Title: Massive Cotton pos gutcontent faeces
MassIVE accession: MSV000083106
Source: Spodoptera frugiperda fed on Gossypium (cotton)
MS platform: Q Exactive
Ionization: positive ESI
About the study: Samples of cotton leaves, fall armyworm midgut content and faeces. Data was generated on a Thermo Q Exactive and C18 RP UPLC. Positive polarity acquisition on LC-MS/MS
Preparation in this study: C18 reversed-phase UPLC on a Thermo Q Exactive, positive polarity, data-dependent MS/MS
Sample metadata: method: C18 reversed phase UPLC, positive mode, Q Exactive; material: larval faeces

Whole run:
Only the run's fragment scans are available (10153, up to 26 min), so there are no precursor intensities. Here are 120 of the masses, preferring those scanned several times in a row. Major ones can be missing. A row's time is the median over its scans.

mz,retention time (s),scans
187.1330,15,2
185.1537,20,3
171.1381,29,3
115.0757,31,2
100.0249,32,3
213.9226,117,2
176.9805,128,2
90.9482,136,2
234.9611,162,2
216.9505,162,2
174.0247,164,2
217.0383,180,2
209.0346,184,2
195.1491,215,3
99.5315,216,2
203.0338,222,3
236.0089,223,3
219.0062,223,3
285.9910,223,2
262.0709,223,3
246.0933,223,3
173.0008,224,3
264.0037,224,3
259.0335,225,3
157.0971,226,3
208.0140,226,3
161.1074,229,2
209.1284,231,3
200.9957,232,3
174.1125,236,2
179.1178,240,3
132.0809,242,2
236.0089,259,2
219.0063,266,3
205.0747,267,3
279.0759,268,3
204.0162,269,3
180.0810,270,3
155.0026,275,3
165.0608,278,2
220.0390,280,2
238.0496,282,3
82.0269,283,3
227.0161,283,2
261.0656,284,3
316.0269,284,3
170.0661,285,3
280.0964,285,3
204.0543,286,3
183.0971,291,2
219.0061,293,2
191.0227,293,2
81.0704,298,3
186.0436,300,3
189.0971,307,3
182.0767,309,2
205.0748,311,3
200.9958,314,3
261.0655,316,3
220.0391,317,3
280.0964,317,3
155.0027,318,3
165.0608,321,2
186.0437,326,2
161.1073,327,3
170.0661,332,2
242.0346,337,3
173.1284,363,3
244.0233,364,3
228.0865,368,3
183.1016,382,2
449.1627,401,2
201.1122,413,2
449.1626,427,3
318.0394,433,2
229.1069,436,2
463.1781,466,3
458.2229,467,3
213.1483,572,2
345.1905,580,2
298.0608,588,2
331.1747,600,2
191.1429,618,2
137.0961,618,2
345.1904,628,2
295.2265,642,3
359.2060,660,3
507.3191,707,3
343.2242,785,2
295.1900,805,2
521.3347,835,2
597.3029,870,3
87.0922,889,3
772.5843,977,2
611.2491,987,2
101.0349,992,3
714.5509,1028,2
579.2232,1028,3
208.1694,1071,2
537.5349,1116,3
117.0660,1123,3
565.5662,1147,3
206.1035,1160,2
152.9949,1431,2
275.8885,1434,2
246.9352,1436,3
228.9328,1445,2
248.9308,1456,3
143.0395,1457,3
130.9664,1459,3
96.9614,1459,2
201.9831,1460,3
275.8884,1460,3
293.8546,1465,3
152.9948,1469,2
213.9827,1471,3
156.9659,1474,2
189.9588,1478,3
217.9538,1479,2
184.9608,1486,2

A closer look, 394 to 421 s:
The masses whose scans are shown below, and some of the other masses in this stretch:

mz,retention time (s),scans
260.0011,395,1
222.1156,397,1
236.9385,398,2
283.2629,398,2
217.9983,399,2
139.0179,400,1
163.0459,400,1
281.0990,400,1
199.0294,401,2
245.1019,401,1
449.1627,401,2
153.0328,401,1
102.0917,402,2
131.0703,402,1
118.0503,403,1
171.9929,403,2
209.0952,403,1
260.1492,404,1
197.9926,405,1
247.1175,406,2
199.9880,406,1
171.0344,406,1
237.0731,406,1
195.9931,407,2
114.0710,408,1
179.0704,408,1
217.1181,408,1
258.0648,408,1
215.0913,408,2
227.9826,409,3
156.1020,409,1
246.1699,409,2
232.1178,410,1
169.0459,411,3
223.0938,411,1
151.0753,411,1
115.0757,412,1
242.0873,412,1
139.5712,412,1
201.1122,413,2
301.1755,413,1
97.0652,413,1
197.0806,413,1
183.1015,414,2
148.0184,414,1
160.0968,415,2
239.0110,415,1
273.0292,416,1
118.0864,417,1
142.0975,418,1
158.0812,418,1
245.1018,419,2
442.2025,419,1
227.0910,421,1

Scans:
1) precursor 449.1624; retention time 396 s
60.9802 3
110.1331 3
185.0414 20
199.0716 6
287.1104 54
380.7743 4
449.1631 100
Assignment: Tentative composition C17H30NaO12+. (p = 0.77).
Peaks:
  m/z 287.1104 C11H20NaO7+
  m/z 449.1631 C17H30NaO12+ (precursor)

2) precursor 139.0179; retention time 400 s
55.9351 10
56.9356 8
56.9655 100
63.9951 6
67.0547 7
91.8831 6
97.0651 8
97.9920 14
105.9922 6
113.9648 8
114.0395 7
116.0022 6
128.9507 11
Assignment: Likely inorganic or metal-containing ion. (p = 0.80)

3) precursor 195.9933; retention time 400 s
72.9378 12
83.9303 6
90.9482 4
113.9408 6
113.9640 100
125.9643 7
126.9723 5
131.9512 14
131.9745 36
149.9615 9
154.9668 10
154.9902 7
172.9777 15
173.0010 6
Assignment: Likely inorganic or metal-containing ion. (p = 0.80)

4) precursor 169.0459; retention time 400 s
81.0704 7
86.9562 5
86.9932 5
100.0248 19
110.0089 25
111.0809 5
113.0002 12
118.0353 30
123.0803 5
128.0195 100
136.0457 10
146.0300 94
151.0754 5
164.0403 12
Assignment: Reads as magnesium adduct ion (MgC5H9N2O3+). A better scan would help confirm this. (p = 0.91)

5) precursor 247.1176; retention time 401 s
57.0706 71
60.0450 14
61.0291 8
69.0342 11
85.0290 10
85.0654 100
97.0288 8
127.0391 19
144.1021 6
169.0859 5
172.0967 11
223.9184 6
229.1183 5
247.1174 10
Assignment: Composition C11H19O6+; not identified further. (p = 1.00).
Peaks:
  m/z 57.0706 C4H9+
  m/z 61.0291 C2H5O2+
  m/z 69.0342 C4H5O+
  m/z 85.0290 C4H5O2+
  m/z 85.0654 C5H9O+
  m/z 97.0288 C5H5O2+
  m/z 127.0391 C6H7O3+
  m/z 169.0859 C9H13O3+ loss of C2H6O3
  m/z 247.1174 C11H19O6+ (precursor)

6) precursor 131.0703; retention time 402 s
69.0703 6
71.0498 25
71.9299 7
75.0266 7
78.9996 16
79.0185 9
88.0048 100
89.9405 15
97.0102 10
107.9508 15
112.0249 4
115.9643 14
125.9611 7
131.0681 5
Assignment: Tentative composition C6H11O3+. Some main peaks are unassigned, so the spectrum may be mixed.

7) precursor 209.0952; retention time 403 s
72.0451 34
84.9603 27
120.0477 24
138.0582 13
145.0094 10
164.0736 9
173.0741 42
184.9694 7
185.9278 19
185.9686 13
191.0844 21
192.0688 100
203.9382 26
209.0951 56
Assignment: Losses from the precursor: NH3 to 192.0688, H2O to 191.0844, 2 H2O to 173.0741. Tentative formulas, best first: C7H17N2O3S+ 0.65. The first would be C7H16N2O3S as [M+H]+. Assuming C7H17N2O3S+: fragment formulas: 192.0688 C7H14NO3S+, 191.0844 C7H15N2O2S+, 173.0741 C7H13N2OS+, 164.0736 C6H14NO2S+, 138.0582 C4H12NO2S+, 120.0477 C4H10NOS+, 72.0451 C3H6NO+. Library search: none.

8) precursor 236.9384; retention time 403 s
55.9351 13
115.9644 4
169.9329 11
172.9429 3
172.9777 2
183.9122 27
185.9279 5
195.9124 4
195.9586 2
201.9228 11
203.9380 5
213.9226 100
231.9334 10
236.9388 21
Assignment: Likely inorganic or metal-containing ion. (p = 0.80)

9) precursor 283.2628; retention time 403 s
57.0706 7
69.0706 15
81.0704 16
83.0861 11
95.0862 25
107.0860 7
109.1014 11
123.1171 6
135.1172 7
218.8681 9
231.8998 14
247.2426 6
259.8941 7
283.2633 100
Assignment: C18H35O2+; most likely C18H34O2 as [M+H]+. No structure assigned. (p = 0.70).
Peaks:
  m/z 57.0706 C4H9+
  m/z 69.0706 C5H9+
  m/z 81.0704 C6H9+
  m/z 83.0861 C6H11+
  m/z 95.0862 C7H11+
  m/z 107.0860 C8H11+
  m/z 109.1014 C8H13+
  m/z 123.1171 C9H15+
  m/z 135.1172 C10H15+
  m/z 247.2426 C18H31+ loss of 2 H2O
  m/z 283.2633 C18H35O2+ (precursor)

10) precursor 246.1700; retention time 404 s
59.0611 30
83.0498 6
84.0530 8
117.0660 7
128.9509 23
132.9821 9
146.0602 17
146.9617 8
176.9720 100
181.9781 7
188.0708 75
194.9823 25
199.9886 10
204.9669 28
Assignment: Low-mass fragments fit 83.0498 C5H7O+, 59.0611 C2H7N2+. Formula: undetermined. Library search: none.

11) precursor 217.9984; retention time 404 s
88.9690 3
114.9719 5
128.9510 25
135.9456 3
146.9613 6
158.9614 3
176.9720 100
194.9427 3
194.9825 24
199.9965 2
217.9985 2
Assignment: Likely inorganic or metal-containing ion. (p = 0.80)

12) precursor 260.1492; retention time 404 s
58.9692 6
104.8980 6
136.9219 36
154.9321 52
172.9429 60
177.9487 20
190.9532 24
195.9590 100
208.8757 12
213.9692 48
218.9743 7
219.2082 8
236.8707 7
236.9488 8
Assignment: Tentative composition C12H22NO5+. Some main peaks are unassigned, so the spectrum may be mixed.

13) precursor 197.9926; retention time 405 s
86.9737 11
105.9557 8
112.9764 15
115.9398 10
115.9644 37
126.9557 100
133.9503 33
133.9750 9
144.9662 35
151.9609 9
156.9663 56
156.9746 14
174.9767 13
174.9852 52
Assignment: Likely inorganic or metal-containing ion. (p = 0.80)

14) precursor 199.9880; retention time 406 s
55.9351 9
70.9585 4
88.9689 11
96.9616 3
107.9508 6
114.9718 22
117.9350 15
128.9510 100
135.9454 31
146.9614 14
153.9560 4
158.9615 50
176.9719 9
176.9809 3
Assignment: Likely inorganic or metal-containing ion. (p = 0.80)

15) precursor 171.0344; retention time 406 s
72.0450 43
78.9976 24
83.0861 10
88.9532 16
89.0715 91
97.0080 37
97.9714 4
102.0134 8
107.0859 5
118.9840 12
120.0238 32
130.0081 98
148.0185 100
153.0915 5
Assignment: Formula: undetermined. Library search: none.

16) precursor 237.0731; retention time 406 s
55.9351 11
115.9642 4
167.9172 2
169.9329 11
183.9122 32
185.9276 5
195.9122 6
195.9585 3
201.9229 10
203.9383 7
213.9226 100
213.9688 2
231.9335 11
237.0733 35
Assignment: Composition C10H14NaO5+; not identified further. This ion alone may not settle the call. Some main peaks are unassigned, so the spectrum may be mixed.

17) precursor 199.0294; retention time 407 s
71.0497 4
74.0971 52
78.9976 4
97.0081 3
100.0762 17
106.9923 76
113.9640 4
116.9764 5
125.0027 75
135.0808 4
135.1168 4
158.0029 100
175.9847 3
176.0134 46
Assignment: Formula: undetermined. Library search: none.

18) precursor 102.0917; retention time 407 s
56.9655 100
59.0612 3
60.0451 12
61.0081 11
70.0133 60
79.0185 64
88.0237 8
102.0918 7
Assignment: Tentative composition C5H12NO+. This ion alone may not settle the call. Some main peaks are unassigned, so the spectrum may be mixed.

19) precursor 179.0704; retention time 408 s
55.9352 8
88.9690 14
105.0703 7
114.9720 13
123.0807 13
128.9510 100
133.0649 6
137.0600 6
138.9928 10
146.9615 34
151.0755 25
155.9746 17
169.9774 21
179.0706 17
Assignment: Tentative composition C10H11O3+. Some main peaks are unassigned, so the spectrum may be mixed.

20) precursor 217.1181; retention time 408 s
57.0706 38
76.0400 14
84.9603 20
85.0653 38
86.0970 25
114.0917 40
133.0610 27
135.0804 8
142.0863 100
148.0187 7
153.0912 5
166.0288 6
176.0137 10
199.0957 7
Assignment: C9H17N2O4+; most likely C9H16N2O4 as [M+H]+. No structure assigned. (p = 1.00). Likely class: Carboxylic acids and derivatives.
Peaks:
  m/z 57.0706 C4H9+
  m/z 76.0400 C2H6NO2+
  m/z 85.0653 C5H9O+
  m/z 86.0970 C5H12N+
  m/z 114.0917 C6H12NO+
  m/z 133.0610 C4H9N2O3+ loss of C5H8O
  m/z 142.0863 C7H12NO2+ loss of C2H5NO2

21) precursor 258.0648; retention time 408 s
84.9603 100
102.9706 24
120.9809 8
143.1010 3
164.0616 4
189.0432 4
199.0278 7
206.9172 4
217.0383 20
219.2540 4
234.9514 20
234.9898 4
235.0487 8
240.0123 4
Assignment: Reads as calcium adduct ion (CaC9H16NO5+). (p = 0.75)

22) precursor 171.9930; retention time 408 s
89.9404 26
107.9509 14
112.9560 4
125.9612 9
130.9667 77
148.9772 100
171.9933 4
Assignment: Likely inorganic or metal-containing ion. (p = 0.80)

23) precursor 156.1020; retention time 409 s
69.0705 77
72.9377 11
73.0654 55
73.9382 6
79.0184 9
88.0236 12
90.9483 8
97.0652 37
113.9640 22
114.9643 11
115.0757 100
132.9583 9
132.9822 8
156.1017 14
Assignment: Composition C8H14NO2+; not identified further. (p = 0.96).
Peaks:
  m/z 69.0705 C5H9+ loss of C3H5NO2
  m/z 73.0654 C4H9O+ loss of C4H5NO
  m/z 79.0184 C5H3O+
  m/z 97.0652 C6H9O+ loss of C2H5NO
  m/z 115.0757 C6H11O2+ loss of C2H3N
  m/z 156.1017 C8H14NO2+ (precursor)

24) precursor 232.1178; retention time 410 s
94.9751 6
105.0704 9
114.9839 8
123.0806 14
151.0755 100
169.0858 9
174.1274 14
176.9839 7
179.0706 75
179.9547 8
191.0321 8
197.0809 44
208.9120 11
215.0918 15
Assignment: Composition C10H18NO5+; not identified further. This ion alone may not settle the call. (p = 0.97).
Peaks:
  m/z 105.0704 C8H9+
  m/z 123.0806 C8H11O+
  m/z 151.0755 C9H11O2+
  m/z 169.0858 C9H13O3+ loss of CH5NO2
  m/z 179.0706 C10H11O3+ loss of 2 H2O + NH3
  m/z 197.0809 C10H13O4+ loss of H2O + NH3
  m/z 215.0918 C10H15O5+ loss of NH3

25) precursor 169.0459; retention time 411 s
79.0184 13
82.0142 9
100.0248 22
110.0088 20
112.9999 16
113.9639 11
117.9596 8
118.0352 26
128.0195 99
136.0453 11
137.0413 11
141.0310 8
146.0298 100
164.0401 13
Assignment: Reads as magnesium adduct ion (MgC5H9N2O3+). A better scan would help confirm this. (p = 0.91)

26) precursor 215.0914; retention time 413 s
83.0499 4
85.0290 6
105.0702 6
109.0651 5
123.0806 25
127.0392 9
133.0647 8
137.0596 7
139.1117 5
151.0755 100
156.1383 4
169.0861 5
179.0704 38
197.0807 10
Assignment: C10H15O5+; most likely C10H14O5 as [M+H]+. No structure assigned. (p = 0.85).
Peaks:
  m/z 83.0499 C5H7O+
  m/z 85.0290 C4H5O2+
  m/z 105.0702 C8H9+
  m/z 109.0651 C7H9O+
  m/z 123.0806 C8H11O+ loss of C2H4O4
  m/z 127.0392 C6H7O3+ loss of C4H8O2
  m/z 133.0647 C9H9O+
  m/z 137.0596 C8H9O2+ loss of C2H6O3
  m/z 151.0755 C9H11O2+ loss of CH2O2 + H2O
  m/z 169.0861 C9H13O3+ loss of CH2O2
  m/z 179.0704 C10H11O3+ loss of 2 H2O
  m/z 197.0807 C10H13O4+ loss of H2O

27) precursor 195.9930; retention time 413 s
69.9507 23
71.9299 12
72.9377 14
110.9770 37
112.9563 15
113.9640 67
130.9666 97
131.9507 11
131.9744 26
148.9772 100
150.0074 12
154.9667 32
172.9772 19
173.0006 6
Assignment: Likely inorganic or metal-containing ion. (p = 0.80)

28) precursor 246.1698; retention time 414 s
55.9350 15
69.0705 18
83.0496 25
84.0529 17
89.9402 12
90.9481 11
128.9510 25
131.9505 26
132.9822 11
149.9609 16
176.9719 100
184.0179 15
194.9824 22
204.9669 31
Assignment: Tentative composition C12H24NO4+. Some main peaks are unassigned, so the spectrum may be mixed.

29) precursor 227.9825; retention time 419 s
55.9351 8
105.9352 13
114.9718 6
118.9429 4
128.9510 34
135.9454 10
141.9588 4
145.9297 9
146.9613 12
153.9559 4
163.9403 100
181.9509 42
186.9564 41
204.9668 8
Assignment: Likely inorganic or metal-containing ion. (p = 0.80)

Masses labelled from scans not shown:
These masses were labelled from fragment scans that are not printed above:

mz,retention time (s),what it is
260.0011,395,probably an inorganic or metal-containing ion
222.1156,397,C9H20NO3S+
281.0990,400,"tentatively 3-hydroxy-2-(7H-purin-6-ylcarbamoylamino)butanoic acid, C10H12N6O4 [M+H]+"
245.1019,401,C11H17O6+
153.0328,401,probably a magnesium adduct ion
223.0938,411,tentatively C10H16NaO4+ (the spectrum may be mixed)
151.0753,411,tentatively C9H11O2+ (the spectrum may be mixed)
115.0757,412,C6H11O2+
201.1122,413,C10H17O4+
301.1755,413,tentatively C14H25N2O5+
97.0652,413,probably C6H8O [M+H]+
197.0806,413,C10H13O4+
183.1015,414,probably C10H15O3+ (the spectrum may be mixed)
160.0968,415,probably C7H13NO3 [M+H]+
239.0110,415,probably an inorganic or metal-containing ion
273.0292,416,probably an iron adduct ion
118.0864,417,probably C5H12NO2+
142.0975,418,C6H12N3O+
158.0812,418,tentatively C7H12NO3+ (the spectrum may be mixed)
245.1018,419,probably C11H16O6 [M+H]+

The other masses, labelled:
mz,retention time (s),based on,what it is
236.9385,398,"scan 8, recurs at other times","probably an inorganic or metal-containing ion (perhaps background, or a peak's tail)"
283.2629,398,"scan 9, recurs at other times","probably C18H34O2 [M+H]+ (perhaps background, or a peak's tail)"
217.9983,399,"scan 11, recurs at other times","probably an inorganic or metal-containing ion (perhaps background, or a peak's tail)"
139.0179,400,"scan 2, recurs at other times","probably an inorganic or metal-containing ion (perhaps background, or a peak's tail)"
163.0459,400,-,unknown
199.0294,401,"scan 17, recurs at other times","unknown (perhaps background, or a peak's tail)"
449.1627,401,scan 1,tentatively C17H30NaO12+
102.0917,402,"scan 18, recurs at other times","tentatively C5H12NO+ (the spectrum may be mixed) (perhaps background, or a peak's tail)"
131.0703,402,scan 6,tentatively C6H11O3+ (the spectrum may be mixed)
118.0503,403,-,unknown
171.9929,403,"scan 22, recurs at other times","probably an inorganic or metal-containing ion (perhaps background, or a peak's tail)"
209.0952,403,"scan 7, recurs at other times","unknown (perhaps background, or a peak's tail)"
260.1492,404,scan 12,tentatively C12H22NO5+ (the spectrum may be mixed)
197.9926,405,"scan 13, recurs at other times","probably an inorganic or metal-containing ion (perhaps background, or a peak's tail)"
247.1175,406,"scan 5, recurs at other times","C11H19O6+ (perhaps background, or a peak's tail)"
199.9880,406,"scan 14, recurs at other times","probably an inorganic or metal-containing ion (perhaps background, or a peak's tail)"
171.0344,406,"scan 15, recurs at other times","unknown (perhaps background, or a peak's tail)"
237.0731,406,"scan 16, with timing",probably [M+Na]+ of the molecule that gives 215.0913 (C10H14O5)
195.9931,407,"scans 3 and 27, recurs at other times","probably an inorganic or metal-containing ion (perhaps background, or a peak's tail)"
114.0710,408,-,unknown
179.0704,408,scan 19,tentatively C10H11O3+ (the spectrum may be mixed)
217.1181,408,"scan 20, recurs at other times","probably C9H16N2O4 [M+H]+ (perhaps background, or a peak's tail)"
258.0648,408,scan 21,probably a calcium adduct ion
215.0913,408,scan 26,probably C10H14O5 [M+H]+
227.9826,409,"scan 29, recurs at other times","probably an inorganic or metal-containing ion (perhaps background, or a peak's tail)"
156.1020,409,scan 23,C8H14NO2+
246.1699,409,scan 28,tentatively C12H24NO4+ (the spectrum may be mixed)
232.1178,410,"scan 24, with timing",probably [M+NH4]+ of the molecule that gives 215.0913 (C10H14O5)
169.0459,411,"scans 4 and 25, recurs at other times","probably a magnesium adduct ion (perhaps background, or a peak's tail)"
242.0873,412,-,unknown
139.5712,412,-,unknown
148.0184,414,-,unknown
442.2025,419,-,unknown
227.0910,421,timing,probably [M+H-H2O]+ of the molecule that gives 245.1018 (C11H16O6)

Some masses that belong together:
- At 408 s, 3 masses probably come from one molecule, C10H14O5: 215.0913 [M+H]+, 237.0731 [M+Na]+ and 232.1178 [M+NH4]+.
- At 419 s, 2 masses probably come from one molecule, C11H16O6: 245.1018 [M+H]+ and 227.0910 [M+H-H2O]+.